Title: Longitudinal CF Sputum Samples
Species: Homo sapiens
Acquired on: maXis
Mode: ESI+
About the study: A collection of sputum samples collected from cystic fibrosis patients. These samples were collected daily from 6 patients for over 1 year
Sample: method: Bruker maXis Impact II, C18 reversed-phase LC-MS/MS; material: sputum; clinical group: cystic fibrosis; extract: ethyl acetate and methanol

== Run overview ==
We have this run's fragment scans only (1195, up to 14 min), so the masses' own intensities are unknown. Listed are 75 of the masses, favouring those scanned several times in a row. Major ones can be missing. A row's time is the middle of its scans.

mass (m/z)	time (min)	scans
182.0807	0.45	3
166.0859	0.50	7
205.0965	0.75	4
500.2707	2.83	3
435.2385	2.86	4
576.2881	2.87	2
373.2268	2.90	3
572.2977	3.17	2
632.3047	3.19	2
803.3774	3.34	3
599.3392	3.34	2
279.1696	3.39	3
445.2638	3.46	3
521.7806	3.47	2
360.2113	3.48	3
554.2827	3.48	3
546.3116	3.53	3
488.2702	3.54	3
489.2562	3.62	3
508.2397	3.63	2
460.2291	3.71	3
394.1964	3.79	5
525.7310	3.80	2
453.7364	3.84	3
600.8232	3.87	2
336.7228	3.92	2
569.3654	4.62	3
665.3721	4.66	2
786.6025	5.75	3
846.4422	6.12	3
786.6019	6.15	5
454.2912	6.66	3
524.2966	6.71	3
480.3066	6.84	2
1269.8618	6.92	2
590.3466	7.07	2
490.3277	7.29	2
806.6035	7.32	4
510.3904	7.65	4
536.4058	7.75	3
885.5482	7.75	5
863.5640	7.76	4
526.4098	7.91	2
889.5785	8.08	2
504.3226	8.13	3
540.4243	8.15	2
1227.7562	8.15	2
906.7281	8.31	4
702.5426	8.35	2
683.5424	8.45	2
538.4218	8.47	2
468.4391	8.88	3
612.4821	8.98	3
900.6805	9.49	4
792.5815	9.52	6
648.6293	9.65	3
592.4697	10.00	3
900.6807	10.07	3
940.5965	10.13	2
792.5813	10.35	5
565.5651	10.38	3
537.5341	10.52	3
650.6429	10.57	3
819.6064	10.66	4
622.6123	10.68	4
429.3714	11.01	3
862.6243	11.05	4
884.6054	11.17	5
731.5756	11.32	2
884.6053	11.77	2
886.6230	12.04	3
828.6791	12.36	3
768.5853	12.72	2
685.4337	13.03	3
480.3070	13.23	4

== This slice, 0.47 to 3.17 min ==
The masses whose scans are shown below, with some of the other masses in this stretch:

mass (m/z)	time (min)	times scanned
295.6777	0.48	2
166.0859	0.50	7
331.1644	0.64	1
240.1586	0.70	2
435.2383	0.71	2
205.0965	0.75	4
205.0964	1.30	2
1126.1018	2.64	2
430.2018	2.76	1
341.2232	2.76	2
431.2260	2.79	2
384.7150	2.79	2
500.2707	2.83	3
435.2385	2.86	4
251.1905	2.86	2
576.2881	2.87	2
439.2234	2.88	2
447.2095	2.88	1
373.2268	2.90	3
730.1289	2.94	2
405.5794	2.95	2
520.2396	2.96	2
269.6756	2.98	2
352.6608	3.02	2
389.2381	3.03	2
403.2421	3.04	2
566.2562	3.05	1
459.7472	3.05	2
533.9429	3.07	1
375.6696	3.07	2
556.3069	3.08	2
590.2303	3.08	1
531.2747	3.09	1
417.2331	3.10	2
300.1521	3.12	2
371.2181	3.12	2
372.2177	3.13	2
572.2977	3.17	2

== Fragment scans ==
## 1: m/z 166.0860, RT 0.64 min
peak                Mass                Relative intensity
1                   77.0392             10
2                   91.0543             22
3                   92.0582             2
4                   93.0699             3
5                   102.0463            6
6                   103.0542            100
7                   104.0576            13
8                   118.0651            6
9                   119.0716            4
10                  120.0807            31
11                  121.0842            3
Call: Level 3: C9H11NO2 | [M+H]+ | Phenylalanine or isomer | NC(Cc1ccccc1)C(=O)O.
Fragment ions:
  m/z 77.0392 C6H5+
  m/z 91.0543 C7H7+
  m/z 93.0699 C7H9+
  m/z 103.0542 C8H7+
  m/z 118.0651 C8H8N+
  m/z 120.0807 C8H10N+

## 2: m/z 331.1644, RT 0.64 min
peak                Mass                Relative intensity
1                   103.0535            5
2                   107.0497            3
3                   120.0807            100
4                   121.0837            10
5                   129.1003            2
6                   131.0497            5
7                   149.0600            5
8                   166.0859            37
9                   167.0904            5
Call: Composition C18H23N2O4+; not identified further. Class: Carboxylic acids and derivatives.
Fragment ions:
  m/z 103.0535 C8H7+
  m/z 120.0807 C8H10N+
  m/z 131.0497 C9H7O+
  m/z 149.0600 C9H9O2+
  m/z 166.0859 C9H12NO2+

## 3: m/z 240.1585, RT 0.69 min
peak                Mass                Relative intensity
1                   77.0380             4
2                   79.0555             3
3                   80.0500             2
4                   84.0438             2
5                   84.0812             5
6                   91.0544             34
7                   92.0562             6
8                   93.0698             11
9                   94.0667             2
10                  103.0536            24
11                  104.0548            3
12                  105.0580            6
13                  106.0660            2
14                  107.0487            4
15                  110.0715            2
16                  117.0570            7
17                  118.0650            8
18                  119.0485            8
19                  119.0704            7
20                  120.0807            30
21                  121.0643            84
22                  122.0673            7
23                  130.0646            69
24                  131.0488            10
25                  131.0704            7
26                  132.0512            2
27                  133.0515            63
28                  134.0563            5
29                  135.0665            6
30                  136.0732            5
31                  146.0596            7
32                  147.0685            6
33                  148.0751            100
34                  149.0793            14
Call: [M+H]+, C13H21NO3, CC(C)(C)NCC(O)c1ccc(O)c(CO)c1, Salbutamol [level 2].
Fragment ions:
  m/z 77.0380 C6H5+ phenyl
  m/z 80.0500 C5H6N+
  m/z 91.0544 C7H7+ benzyl/tropylium
  m/z 93.0698 C7H9+
  m/z 103.0536 C8H7+
  m/z 107.0487 C7H7O+
  m/z 118.0650 C8H8N+
  m/z 119.0485 C8H7O+
  m/z 120.0807 C8H10N+
  m/z 121.0643 C8H9O+
  m/z 130.0646 C9H8N+
  m/z 131.0488 C9H7O+

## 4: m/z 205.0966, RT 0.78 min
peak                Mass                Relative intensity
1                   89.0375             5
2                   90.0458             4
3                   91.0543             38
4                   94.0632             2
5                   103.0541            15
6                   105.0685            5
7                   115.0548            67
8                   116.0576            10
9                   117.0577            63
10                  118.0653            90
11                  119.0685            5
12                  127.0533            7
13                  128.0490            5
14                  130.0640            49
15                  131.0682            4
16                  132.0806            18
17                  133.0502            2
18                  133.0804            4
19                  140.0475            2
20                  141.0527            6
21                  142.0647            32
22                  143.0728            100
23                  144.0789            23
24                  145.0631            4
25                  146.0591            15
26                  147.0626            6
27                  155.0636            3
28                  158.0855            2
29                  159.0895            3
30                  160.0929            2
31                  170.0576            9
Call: Level 2: Tryptophan | C11H12N2O2 | [M+H]+ | NC(Cc1c[nH]c2ccccc12)C(=O)O. Compound class: Indoles and derivatives.
Fragment ions:
  m/z 89.0375 C7H5+
  m/z 91.0543 C7H7+
  m/z 103.0541 C8H7+
  m/z 115.0548 C9H7+
  m/z 117.0577 C8H7N+•
  m/z 118.0653 C8H8N+ (*c1c[nH]c2ccccc12)
  m/z 127.0533 C10H7+
  m/z 128.0490 C9H6N+
  m/z 130.0640 C9H8N+ indolylmethyl (quinolinium)
  m/z 132.0806 C9H10N+ (*Cc1c[nH]c2ccccc12)
  m/z 142.0647 C10H8N+
  m/z 143.0728 C10H9N+•
  m/z 146.0591 C9H8NO+

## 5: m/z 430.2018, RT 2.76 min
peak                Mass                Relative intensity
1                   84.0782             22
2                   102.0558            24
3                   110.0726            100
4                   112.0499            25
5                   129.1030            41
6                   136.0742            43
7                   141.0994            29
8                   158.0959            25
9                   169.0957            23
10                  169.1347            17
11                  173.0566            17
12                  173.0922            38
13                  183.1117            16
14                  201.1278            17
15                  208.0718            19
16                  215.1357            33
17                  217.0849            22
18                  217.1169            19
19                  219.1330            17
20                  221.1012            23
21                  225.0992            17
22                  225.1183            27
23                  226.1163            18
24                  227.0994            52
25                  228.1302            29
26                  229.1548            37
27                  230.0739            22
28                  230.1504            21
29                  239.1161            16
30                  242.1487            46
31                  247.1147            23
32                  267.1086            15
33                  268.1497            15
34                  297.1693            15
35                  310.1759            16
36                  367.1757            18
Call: Neutral losses: C6H10O5 to 268.1497. By mass alone: 158.0959 C11H12N+, 112.0499 C4H6N3O+.

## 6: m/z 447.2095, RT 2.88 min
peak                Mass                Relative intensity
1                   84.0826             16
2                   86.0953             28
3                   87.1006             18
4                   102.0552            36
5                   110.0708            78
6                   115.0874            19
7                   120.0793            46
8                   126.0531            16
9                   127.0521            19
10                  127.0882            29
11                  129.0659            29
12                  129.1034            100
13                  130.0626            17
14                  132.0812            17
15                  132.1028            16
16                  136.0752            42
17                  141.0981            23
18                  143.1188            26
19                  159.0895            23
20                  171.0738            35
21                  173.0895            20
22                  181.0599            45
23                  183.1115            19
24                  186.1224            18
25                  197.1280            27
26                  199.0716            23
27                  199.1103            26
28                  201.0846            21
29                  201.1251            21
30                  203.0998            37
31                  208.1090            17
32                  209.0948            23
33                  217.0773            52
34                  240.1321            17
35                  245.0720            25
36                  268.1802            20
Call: By mass alone: 136.0752 C8H10NO+, 110.0708 C5H8N3+, 102.0552 C4H8NO2+.

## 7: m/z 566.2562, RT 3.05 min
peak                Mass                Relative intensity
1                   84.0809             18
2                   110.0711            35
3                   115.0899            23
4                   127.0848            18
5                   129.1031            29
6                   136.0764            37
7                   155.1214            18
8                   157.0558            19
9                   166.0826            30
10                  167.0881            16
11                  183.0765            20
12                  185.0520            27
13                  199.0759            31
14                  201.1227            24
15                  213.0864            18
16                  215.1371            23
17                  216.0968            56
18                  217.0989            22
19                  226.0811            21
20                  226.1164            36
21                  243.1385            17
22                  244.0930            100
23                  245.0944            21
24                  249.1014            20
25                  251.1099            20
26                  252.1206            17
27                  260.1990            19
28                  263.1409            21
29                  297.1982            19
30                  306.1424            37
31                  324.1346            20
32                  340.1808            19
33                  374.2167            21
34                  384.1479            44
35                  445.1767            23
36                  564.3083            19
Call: Ion formula probably C27H37N5NaO7+. This ion alone may not settle the call.
Fragment ions:
  m/z 84.0809 C5H10N+
  m/z 110.0711 C5H8N3+
  m/z 201.1227 C9H17N2O3+
  m/z 213.0864 C9H13N2O4+
  m/z 216.0968 C8H14N3O4+
  m/z 226.0811 C9H12N3O4+
  m/z 249.1014 C16H13N2O+
  m/z 251.1099 C9H16N4NaO3+
  m/z 260.1990 C17H26NO+
  m/z 340.1808 C11H26N5O7+
  m/z 384.1479 C13H23N5NaO7+

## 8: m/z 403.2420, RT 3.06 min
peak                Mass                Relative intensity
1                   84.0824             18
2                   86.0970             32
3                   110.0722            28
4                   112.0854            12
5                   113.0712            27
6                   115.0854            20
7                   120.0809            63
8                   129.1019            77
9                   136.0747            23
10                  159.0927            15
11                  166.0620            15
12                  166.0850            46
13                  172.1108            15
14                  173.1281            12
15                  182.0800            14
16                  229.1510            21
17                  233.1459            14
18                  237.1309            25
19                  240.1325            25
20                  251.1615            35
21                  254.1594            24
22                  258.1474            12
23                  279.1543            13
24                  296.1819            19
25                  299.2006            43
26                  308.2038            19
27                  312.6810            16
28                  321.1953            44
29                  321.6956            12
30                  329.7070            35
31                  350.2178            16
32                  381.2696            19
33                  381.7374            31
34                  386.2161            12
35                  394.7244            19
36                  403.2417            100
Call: Neutral losses: NH3 to 386.2161. By mass alone: 173.1281 C8H17N2O2+, 172.1108 C12H14N+, 129.1019 C6H13N2O+, 120.0809 C8H10N+, 115.0854 C5H11N2O+, 113.0712 C5H9N2O+.

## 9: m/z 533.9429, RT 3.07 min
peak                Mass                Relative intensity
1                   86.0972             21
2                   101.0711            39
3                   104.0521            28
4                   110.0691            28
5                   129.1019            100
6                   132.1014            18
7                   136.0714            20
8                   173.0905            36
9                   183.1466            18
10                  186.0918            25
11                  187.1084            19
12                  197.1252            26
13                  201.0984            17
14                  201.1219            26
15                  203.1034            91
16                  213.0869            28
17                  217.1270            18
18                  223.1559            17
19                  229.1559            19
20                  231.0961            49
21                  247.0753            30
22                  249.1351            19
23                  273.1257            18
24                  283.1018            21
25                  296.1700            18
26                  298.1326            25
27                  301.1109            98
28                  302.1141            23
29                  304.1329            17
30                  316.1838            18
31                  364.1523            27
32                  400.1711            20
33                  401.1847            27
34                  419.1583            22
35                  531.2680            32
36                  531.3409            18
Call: By mass alone: 132.1014 C6H14NO2+, 129.1019 C6H13N2O+, 101.0711 C4H9N2O+.

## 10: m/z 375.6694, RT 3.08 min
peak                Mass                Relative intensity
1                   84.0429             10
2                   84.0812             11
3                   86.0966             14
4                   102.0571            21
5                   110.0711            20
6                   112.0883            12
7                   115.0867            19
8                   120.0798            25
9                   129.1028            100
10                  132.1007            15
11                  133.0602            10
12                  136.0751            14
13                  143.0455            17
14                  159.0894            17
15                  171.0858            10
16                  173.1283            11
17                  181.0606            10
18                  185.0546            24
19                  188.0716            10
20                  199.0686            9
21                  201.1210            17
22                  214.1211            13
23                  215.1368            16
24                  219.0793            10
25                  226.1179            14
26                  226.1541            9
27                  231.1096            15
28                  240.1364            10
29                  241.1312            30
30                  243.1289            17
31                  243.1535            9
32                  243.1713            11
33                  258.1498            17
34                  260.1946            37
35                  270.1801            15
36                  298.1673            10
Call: By mass alone: 120.0798 C8H10N+, 115.0867 C5H11N2O+, 86.0966 C5H12N+, 84.0812 C5H10N+.

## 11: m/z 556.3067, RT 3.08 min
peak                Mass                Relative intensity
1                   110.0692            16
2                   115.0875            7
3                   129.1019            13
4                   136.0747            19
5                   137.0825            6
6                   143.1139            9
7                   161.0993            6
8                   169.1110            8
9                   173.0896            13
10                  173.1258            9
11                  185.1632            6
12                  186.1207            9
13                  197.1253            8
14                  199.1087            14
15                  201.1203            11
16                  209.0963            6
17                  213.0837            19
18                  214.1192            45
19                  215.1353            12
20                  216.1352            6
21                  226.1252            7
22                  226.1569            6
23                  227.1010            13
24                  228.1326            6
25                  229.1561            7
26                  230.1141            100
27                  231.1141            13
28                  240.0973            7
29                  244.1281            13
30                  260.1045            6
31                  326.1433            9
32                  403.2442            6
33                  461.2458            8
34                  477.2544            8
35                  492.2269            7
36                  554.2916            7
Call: By mass alone: 129.1019 C6H13N2O+.

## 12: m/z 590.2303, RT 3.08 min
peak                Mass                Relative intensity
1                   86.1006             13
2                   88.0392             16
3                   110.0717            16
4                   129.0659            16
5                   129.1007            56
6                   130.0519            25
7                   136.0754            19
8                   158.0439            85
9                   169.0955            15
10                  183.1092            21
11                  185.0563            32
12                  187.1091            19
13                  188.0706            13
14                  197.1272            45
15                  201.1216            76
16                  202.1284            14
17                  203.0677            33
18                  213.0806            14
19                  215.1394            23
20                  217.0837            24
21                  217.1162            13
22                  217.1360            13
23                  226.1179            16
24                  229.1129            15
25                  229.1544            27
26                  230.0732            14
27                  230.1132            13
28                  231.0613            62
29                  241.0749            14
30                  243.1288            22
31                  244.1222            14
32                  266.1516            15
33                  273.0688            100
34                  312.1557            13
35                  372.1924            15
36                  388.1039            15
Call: By mass alone: 136.0754 C8H10NO+, 88.0392 C3H6NO2+.

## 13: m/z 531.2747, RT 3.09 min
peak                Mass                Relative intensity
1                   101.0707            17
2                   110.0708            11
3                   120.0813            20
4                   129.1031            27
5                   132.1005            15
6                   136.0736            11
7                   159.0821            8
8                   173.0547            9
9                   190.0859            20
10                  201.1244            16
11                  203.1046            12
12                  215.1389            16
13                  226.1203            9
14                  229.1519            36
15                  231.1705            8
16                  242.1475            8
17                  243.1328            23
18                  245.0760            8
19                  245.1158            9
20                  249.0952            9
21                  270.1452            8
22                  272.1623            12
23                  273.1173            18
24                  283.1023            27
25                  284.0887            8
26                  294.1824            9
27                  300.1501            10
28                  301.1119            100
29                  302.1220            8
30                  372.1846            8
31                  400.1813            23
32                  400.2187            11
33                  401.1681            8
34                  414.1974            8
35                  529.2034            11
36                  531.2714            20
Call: By mass alone: 173.0547 C6H9N2O4+, 110.0708 C5H8N3+, 101.0707 C4H9N2O+.

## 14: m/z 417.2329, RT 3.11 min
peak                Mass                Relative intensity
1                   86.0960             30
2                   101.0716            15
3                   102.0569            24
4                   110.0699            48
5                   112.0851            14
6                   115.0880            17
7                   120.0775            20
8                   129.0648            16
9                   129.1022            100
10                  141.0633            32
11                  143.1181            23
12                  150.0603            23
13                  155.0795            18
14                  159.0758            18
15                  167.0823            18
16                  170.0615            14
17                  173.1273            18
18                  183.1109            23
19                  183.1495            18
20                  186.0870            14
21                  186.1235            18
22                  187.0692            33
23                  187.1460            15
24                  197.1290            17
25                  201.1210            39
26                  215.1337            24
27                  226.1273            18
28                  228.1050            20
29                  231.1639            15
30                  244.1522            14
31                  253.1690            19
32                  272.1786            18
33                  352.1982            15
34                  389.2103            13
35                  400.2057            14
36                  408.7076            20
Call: Neutral losses: NH3 to 400.2057. By mass alone: 159.0758 C6H11N2O3+, 143.1181 C7H15N2O+, 129.1022 C6H13N2O+, 129.0648 C5H9N2O2+, 86.0960 C5H12N+.

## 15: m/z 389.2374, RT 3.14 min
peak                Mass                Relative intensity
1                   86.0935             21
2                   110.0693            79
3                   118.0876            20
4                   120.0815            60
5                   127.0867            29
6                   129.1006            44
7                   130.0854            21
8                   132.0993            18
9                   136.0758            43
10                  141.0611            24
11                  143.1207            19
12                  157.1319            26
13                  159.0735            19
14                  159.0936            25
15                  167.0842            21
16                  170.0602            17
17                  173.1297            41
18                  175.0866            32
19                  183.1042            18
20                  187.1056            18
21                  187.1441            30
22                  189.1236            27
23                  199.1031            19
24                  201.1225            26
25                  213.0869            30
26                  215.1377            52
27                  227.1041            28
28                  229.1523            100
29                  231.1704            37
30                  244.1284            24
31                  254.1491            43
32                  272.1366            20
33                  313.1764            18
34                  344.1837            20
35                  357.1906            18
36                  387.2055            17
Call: By mass alone: 136.0758 C8H10NO+, 127.0867 C6H11N2O+.

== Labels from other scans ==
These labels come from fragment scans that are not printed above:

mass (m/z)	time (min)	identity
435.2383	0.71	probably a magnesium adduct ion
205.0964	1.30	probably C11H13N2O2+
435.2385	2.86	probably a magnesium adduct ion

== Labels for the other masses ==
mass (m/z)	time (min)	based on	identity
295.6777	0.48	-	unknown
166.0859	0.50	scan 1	tentatively Phenylalanine or an isomer, C9H11NO2 [M+H]+
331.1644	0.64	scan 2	C18H23N2O4+
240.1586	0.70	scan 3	putatively Salbutamol, C13H21NO3 [M+H]+
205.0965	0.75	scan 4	putatively Tryptophan, C11H12N2O2 [M+H]+
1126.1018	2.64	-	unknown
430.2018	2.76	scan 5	unknown
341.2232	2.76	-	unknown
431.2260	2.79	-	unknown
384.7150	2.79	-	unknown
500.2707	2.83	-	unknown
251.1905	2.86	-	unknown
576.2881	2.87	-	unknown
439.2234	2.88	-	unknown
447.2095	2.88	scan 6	unknown
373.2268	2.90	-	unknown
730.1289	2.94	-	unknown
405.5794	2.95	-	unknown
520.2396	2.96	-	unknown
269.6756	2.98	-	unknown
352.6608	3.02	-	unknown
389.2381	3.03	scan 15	unknown
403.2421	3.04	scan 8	unknown
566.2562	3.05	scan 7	tentatively C27H37N5NaO7+
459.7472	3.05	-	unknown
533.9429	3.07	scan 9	unknown
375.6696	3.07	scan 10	unknown
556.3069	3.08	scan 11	unknown
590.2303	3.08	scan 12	unknown
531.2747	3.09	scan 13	unknown
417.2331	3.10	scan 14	unknown
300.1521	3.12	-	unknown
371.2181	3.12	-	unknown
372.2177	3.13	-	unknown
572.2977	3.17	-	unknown